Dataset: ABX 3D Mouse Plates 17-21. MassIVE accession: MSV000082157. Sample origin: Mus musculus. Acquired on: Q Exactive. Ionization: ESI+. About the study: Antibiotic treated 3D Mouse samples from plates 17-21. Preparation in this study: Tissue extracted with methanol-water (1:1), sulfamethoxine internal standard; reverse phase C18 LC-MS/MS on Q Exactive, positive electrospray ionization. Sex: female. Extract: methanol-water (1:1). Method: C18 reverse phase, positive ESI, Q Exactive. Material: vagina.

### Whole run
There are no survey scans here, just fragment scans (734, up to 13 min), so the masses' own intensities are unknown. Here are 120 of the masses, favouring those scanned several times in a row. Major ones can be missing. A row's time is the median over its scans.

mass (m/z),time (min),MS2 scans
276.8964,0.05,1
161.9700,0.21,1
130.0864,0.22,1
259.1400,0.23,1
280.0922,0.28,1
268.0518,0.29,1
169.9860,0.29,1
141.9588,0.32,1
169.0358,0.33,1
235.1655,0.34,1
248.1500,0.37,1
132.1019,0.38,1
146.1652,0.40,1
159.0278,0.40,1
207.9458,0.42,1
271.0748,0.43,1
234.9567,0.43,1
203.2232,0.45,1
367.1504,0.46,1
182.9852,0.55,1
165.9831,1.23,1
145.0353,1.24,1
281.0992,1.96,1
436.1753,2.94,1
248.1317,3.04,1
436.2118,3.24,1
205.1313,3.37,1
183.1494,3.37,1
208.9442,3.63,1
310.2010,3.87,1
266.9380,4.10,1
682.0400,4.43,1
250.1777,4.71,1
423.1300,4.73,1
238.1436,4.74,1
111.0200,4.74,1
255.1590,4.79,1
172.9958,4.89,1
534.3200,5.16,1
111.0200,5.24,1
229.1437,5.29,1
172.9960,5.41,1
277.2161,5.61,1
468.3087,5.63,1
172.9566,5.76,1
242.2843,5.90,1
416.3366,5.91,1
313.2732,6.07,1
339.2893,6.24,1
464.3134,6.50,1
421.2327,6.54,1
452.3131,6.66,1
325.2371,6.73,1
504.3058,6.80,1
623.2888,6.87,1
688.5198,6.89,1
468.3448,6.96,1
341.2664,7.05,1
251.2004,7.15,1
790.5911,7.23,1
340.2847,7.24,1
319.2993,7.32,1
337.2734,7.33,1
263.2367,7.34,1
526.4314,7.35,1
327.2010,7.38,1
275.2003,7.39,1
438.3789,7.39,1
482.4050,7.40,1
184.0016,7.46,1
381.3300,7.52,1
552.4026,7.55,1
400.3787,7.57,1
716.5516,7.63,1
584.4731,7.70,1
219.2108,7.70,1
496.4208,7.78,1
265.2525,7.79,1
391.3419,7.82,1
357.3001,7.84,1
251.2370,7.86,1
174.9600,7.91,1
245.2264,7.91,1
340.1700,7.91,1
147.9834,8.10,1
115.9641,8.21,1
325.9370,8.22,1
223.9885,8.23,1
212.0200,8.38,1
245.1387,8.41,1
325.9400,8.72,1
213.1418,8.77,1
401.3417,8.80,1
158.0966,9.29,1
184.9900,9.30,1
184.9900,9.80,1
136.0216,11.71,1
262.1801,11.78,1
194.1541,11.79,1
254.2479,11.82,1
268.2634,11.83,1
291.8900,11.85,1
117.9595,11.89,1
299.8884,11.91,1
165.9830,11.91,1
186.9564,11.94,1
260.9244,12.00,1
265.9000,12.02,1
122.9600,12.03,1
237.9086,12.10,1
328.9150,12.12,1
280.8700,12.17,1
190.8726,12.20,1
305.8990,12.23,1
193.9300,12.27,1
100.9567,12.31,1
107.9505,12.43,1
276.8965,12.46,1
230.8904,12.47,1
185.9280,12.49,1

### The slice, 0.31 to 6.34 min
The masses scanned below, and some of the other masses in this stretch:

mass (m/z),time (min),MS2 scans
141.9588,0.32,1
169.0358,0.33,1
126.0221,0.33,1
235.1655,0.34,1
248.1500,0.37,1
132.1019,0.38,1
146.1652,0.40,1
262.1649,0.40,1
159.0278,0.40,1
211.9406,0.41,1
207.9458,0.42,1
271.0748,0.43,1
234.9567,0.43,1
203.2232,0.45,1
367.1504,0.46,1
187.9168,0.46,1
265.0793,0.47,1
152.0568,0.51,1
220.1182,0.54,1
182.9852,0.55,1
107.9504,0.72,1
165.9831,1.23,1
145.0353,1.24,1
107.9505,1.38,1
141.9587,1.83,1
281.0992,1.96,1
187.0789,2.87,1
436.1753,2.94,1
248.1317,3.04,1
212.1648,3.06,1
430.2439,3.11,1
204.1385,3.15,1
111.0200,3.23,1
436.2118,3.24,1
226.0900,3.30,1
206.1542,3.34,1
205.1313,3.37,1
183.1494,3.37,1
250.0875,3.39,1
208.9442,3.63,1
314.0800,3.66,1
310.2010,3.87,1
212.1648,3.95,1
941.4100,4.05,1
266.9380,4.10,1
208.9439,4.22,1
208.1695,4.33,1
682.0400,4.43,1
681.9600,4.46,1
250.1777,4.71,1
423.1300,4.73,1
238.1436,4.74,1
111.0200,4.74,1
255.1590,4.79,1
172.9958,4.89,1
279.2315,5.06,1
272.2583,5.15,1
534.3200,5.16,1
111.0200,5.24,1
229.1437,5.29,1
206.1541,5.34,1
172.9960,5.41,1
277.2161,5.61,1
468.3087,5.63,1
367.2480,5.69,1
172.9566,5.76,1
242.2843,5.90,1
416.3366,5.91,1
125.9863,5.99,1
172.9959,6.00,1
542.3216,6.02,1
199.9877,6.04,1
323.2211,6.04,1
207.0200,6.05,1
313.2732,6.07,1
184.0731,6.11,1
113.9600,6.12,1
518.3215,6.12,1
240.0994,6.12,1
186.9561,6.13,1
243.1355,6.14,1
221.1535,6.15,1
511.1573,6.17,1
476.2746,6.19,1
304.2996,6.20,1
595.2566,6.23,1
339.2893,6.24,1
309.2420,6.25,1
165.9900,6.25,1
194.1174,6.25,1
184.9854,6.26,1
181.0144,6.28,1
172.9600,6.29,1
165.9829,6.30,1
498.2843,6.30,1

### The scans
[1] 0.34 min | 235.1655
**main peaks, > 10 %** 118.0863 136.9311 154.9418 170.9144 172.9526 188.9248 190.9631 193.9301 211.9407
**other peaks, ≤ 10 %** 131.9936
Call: Ion formula C10H23N2O4+; adduct and structure open. Much of the strong signal is not assigned to this ion.

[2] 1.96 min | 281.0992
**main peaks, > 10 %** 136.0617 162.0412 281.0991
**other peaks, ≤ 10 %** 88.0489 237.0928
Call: Likely formula C10H12N6O4 ([M+H]+, ion C10H13N6O4+). Confidence 0.85.
Fragment ions: 136.0617 C5H6N5+; 162.0412 C6H4N5O+; 281.0991 C10H13N6O4+ precursor
Candidates for C10H12N6O4 [M+H]+, with the chance of each: 0.23 3-hydroxy-2-(7H-purin-6-ylcarbamoylamino)butanoic acid, CC(O)C(NC(=O)Nc1ncnc2nc[nH]c12)C(=O)O; 0.04 3-hydroxy-2-(7H-purin-2-ylcarbamoylamino)butanoic acid, CC(O)C(NC(=O)Nc1ncc2[nH]cnc2n1)C(=O)O; 0.73 not listed

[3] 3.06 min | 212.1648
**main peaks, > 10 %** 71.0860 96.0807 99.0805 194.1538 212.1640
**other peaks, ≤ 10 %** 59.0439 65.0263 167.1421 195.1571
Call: Likely formula C12H21NO2 ([M+H]+, ion C12H22NO2+). Confidence 0.93.
Fragment ions: 71.0860 C5H11+; 96.0807 C6H10N+; 99.0805 C6H11O+; 194.1538 C12H20NO+ (loss of H2O); 212.1640 C12H22NO2+ precursor

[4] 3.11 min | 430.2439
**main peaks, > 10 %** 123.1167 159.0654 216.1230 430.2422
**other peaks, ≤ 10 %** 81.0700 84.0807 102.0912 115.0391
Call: Ion formula C21H36NO8+; adduct and structure open. Confidence 0.99.
Fragment ions: 81.0700 C6H9+; 84.0807 C5H10N+; 102.0912 C5H12NO+; 115.0391 C5H7O3+; 123.1167 C9H15+; 159.0654 C7H11O4+; 216.1230 C10H18NO4+; 430.2422 C21H36NO8+ precursor

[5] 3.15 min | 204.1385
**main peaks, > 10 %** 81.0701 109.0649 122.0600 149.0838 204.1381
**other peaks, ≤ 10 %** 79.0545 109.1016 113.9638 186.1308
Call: Ion formula C13H18NO+; adduct and structure open. Confidence 0.99.
Fragment ions: 79.0545 C6H7+; 81.0701 C6H9+; 109.0649 C7H9O+ (loss of C6H9N); 109.1016 C8H13+ (loss of C5H5NO); 122.0600 C7H8NO+ (loss of C6H10); 149.0838 C9H11NO+•; 204.1381 C13H18NO+ precursor

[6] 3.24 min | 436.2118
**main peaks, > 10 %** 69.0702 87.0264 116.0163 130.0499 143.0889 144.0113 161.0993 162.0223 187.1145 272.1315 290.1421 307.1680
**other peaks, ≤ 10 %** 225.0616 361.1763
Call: Likely formula C18H33N3O7S ([M+H]+, ion C18H34N3O7S+). Confidence 0.97. Likely class: Carboxylic acids and derivatives.
Fragment ions: 69.0702 C5H9+; 87.0264 C4H7S+; 116.0163 C4H6NOS+; 130.0499 C5H8NO3+; 143.0889 C8H15S+; 144.0113 C5H6NO2S+; 161.0993 C8H17OS+; 162.0223 C5H8NO3S+; 187.1145 C10H19OS+; 272.1315 C13H22NO3S+; 290.1421 C13H24NO4S+; 307.1680 C13H27N2O4S+

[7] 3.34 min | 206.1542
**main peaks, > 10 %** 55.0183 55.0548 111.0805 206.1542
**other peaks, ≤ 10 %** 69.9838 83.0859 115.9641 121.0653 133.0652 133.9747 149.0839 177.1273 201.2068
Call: Tentative composition C13H20NO+. Confidence 0.77.
Fragment ions: 55.0183 C3H3O+; 55.0548 C4H7+; 83.0859 C6H11+; 111.0805 C7H11O+ (loss of C6H9N); 121.0653 C8H9O+ (loss of C5H11N); 133.0652 C9H9O+ (loss of C4H11N); 177.1273 C12H17O+ (loss of CH3N); 206.1542 C13H20NO+ precursor

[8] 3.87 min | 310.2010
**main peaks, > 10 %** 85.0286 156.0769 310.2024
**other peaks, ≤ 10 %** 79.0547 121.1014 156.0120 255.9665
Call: Ion formula C17H28NO4+; adduct and structure open. Confidence 0.94. Likely class: Fatty Acyls.
Fragment ions: 79.0547 C6H7+; 85.0286 C4H5O2+; 121.1014 C9H13+; 310.2024 C17H28NO4+ precursor

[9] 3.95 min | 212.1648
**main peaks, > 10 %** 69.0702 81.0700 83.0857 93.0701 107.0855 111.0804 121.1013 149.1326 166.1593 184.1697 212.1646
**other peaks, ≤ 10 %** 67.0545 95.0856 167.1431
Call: Ion formula C12H22NO2+; adduct and structure open. Confidence 1.00.
Fragment ions: 67.0545 C5H7+; 69.0702 C5H9+; 81.0700 C6H9+; 83.0857 C6H11+; 93.0701 C7H9+; 95.0856 C7H11+; 107.0855 C8H11+; 111.0804 C7H11O+; 121.1013 C9H13+ (loss of C3H9NO2); 149.1326 C11H17+ (loss of CH5NO2); 166.1593 C11H20N+ (loss of CH2O2); 167.1431 C11H19O+ (loss of CH3NO); 184.1697 C11H22NO+ (loss of CO); 212.1646 C12H22NO2+ precursor
Candidates, with the chance of each: 0.16 azacyclotridecane-2,13-dione, O=C1CCCCCCCCCCC(=O)N1 as [M+H]+; 0.09 12-amino-12-oxododecanoic acid, NC(=O)CCCCCCCCCCC(=O)O as [M+H-H2O]+ (in silico); 0.75 not listed

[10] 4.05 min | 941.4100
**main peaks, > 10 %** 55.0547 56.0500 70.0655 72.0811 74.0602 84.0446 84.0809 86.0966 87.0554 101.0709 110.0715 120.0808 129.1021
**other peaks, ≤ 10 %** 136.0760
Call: No formula scored well. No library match.

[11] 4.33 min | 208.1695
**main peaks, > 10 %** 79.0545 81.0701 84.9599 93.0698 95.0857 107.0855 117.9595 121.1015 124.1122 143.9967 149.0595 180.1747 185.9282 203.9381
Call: Tentative composition C13H22NO+. Much of the strong signal is not assigned to this ion.

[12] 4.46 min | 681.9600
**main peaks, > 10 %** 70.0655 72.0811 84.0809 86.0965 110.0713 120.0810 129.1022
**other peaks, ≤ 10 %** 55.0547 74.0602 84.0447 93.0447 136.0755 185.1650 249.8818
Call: No formula scored well. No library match.

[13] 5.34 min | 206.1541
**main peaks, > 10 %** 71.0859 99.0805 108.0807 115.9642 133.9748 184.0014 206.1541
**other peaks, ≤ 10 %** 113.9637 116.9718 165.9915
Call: Tentative composition C13H20NO+.

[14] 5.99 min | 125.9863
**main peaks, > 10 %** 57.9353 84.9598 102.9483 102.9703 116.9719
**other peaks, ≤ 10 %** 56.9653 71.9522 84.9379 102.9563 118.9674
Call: Likely inorganic or metal-containing ion. Confidence 0.80.

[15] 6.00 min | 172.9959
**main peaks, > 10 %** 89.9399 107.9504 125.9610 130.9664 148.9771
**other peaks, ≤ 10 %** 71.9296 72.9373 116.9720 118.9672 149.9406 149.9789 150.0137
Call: Likely inorganic or metal-containing ion. Confidence 0.80.

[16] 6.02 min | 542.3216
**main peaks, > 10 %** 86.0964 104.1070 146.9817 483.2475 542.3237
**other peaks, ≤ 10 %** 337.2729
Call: Likely formula C26H50NO7P ([M+Na]+, ion C26H50NNaO7P+). Confidence 0.98. Likely class: Glycerophospholipids.
Fragment ions: 86.0964 C5H12N+; 104.1070 C5H14NO+; 146.9817 C2H5NaO4P+; 337.2729 C21H37O3+; 483.2475 C23H41NaO7P+ (loss of C3H9N); 542.3237 C26H50NNaO7P+ precursor

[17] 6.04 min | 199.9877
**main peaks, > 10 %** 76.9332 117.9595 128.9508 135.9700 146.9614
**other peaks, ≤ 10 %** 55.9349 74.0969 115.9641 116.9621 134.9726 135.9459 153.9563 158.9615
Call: Likely inorganic or metal-containing ion. Confidence 0.80.

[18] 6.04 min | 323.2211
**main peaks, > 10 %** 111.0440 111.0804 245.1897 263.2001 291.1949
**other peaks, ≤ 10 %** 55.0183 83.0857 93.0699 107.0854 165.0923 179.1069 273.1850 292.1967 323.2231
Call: A weak lead: FA 18:4;O2 methyl ester, C19H30O4, [M+H]+. Confidence 0.60.
Fragment ions: 55.0183 C3H3O+; 83.0857 C6H11+; 93.0699 C7H9+; 107.0854 C8H11+; 111.0440 C6H7O2+; 111.0804 C7H11O+; 179.1069 C11H15O2+; 245.1897 C17H25O+ (loss of C2H6O3); 263.2001 C17H27O2+ (loss of C2H4O2); 273.1850 C18H25O2+; 291.1949 C18H27O3+ (loss of CH4O); 323.2231 C19H31O4+ precursor

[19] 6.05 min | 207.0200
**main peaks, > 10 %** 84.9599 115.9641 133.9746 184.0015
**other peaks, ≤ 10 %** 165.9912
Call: Likely inorganic or metal-containing ion. Confidence 0.80.

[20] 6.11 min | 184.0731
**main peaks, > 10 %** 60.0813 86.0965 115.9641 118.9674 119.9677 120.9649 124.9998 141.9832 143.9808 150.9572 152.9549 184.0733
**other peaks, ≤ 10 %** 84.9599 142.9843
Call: Ion formula C5H15NO4P+; adduct and structure open. Much of the strong signal is not assigned to this ion.

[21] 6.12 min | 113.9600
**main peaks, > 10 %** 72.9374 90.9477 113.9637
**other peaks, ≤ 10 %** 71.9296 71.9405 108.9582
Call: Likely inorganic or metal-containing ion. Confidence 0.80.

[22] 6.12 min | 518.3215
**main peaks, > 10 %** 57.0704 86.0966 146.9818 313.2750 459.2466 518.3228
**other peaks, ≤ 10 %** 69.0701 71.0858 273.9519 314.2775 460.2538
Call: Likely the lipid LPC 16:0 (C24H50NO7P, [M+Na]+). Confidence 0.71.
Fragment ions: 57.0704 C4H9+; 69.0701 C5H9+; 71.0858 C5H11+; 86.0966 C5H12N+; 146.9818 C2H5NaO4P+; 313.2750 C19H37O3+; 518.3228 C24H50NNaO7P+ precursor

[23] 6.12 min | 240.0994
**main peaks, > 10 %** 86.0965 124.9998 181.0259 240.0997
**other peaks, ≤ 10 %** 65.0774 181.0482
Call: Tentatively C[N+](C)(C)CCOP(=O)(O)OCCC=O or a related isomer (C8H19NO5P, [M]+). Confidence 0.50.
Fragment ions: 86.0965 C5H12N+; 124.9998 C2H6O4P+; 181.0259 C5H10O5P+ (loss of C3H9N); 240.0997 C8H19NO5P+ precursor

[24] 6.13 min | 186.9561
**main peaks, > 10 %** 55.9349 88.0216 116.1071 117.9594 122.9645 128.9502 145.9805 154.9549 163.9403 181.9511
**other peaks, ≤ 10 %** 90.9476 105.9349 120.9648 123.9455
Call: Likely inorganic or metal-containing ion. Confidence 0.80.

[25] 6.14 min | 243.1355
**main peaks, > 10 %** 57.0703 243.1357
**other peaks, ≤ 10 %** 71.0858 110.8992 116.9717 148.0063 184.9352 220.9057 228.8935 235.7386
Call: Ion formula C14H20NaO2+; adduct and structure open. This ion alone may not settle the call.

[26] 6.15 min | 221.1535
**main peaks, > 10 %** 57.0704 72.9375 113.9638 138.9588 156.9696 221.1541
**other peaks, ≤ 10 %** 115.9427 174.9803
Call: Ion formula C14H21O2+; adduct and structure open. This scan alone may not settle the call. Much of the strong signal is not assigned to this ion.

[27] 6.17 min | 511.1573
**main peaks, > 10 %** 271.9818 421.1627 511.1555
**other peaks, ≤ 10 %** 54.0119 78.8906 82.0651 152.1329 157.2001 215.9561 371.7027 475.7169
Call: Tentative composition C25H28NaO10+. This scan alone may not settle the call.

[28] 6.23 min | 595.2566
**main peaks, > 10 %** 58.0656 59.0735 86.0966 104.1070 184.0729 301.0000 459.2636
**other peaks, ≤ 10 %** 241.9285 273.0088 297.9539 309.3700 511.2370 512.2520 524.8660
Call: No formula scored well. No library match.

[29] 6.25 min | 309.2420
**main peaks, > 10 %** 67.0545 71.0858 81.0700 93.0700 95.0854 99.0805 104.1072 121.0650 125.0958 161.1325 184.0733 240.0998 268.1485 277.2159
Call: Precursor loses CH4O to 277.2159. No formula scored well. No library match.

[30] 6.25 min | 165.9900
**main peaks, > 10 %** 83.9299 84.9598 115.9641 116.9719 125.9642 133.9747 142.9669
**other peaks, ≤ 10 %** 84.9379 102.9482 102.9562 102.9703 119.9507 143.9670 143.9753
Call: Likely inorganic or metal-containing ion. Confidence 0.80.

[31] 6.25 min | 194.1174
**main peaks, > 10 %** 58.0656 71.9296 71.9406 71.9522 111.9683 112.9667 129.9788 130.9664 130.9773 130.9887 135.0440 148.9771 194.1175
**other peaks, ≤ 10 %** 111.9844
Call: Ion formula C11H16NO2+; adduct and structure open. Much of the strong signal is not assigned to this ion.

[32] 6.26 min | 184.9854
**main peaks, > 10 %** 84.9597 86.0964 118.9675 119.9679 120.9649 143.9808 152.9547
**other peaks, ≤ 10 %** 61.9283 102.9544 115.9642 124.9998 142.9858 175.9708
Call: Likely inorganic or metal-containing ion. Confidence 0.80.

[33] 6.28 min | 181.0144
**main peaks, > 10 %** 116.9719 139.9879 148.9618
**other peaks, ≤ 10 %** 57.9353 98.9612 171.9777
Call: Likely inorganic or metal-containing ion. Confidence 0.80.

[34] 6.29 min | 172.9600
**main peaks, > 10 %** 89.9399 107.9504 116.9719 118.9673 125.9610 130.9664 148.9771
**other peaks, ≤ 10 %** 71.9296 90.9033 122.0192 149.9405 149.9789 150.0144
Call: Likely inorganic or metal-containing ion. Confidence 0.80.

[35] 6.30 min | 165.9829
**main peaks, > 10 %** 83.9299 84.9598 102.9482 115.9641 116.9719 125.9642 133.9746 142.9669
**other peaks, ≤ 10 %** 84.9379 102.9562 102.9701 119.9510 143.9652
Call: Likely inorganic or metal-containing ion. Confidence 0.80.

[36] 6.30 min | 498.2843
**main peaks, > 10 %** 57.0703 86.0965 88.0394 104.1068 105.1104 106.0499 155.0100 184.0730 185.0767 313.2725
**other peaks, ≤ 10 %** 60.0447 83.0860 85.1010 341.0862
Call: A weak lead: LPS 16:0, C22H44NO9P, [M+H]+. Confidence 0.69.
Fragment ions: 57.0703 C4H9+; 60.0447 C2H6NO+; 83.0860 C6H11+; 85.1010 C6H13+; 86.0965 C5H12N+; 88.0394 C3H6NO2+; 104.1068 C5H14NO+; 106.0499 C3H8NO3+; 155.0100 C3H8O5P+; 184.0730 C5H15NO4P+

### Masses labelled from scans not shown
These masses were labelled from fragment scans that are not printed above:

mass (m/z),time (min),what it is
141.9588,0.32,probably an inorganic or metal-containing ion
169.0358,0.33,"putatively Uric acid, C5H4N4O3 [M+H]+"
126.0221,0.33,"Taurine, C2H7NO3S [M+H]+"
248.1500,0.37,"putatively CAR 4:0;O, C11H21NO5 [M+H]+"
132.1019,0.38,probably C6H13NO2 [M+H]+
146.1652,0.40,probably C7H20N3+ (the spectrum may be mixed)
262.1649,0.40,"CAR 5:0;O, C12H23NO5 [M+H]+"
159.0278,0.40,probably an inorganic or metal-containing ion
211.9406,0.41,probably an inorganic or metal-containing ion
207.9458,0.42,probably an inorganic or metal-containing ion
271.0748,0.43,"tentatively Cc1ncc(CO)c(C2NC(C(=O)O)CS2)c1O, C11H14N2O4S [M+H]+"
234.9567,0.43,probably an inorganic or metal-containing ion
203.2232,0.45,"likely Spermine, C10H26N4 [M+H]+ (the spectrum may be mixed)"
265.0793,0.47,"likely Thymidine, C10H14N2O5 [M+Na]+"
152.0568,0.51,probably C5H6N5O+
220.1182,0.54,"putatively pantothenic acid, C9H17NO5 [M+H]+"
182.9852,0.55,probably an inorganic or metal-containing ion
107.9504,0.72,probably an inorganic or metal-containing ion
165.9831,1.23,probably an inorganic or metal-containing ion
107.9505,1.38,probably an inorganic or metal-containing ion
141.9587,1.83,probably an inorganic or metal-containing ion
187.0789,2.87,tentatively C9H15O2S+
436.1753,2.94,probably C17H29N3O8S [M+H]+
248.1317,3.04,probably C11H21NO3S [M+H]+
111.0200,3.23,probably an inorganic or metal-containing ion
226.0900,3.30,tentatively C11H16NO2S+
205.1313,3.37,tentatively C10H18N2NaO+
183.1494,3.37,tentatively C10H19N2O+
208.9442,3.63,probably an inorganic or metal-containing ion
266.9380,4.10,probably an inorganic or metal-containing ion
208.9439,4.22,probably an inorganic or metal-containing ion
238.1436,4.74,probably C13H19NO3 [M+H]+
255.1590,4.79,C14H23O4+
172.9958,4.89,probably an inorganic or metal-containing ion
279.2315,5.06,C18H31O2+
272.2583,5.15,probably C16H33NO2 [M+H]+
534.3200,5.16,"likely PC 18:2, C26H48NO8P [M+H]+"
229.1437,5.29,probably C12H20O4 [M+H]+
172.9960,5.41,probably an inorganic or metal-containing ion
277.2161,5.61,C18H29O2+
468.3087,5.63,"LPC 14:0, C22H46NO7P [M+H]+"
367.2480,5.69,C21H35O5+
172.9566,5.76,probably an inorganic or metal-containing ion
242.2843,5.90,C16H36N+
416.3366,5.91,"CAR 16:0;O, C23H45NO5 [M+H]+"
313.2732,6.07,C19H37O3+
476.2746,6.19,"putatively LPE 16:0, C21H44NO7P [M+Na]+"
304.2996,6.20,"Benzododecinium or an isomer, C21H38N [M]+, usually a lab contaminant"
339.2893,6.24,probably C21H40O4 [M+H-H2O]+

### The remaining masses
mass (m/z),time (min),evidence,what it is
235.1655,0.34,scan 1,probably C10H23N2O4+ (the spectrum may be mixed)
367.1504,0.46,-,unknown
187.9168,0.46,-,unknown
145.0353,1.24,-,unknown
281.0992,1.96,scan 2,probably C10H12N6O4 [M+H]+
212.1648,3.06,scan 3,probably C12H21NO2 [M+H]+
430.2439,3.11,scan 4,C21H36NO8+
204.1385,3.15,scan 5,C13H18NO+
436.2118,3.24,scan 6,probably C18H33N3O7S [M+H]+
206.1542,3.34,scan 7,tentatively C13H20NO+
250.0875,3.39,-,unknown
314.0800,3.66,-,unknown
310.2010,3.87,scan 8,C17H28NO4+
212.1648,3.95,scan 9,C12H22NO2+
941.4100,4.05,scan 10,unknown
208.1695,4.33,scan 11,tentatively C13H22NO+ (the spectrum may be mixed)
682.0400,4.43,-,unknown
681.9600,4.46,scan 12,unknown
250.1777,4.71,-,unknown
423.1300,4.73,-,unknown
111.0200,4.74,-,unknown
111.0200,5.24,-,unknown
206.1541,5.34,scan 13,tentatively C13H20NO+
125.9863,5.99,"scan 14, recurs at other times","probably an inorganic or metal-containing ion (perhaps background, or a peak's tail)"
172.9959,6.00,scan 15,probably an inorganic or metal-containing ion
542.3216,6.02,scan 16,probably C26H50NO7P [M+Na]+
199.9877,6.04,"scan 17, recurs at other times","probably an inorganic or metal-containing ion (perhaps background, or a peak's tail)"
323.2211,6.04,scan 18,"tentatively FA 18:4;O2 methyl ester, C19H30O4 [M+H]+"
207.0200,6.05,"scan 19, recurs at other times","probably an inorganic or metal-containing ion (perhaps background, or a peak's tail)"
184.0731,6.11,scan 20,probably C5H15NO4P+ (the spectrum may be mixed)
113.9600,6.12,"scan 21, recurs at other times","probably an inorganic or metal-containing ion (perhaps background, or a peak's tail)"
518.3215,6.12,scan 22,"likely LPC 16:0, C24H50NO7P [M+Na]+"
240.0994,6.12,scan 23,"tentatively C[N+](C)(C)CCOP(=O)(O)OCCC=O or an isomer, C8H19NO5P [M]+"
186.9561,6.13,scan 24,probably an inorganic or metal-containing ion
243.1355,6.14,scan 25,probably C14H20NaO2+
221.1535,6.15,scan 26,probably C14H21O2+ (the spectrum may be mixed)
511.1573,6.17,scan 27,tentatively C25H28NaO10+
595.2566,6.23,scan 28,unknown
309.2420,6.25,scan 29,unknown
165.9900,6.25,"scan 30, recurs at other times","probably an inorganic or metal-containing ion (perhaps background, or a peak's tail)"
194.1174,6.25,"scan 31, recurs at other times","probably C11H16NO2+ (the spectrum may be mixed) (perhaps background, or a peak's tail)"
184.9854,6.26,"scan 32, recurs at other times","probably an inorganic or metal-containing ion (perhaps background, or a peak's tail)"
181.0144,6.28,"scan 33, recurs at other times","probably an inorganic or metal-containing ion (perhaps background, or a peak's tail)"
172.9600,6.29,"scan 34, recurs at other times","probably an inorganic or metal-containing ion (perhaps background, or a peak's tail)"
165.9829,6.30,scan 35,probably an inorganic or metal-containing ion
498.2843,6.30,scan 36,"tentatively LPS 16:0, C22H44NO9P [M+H]+"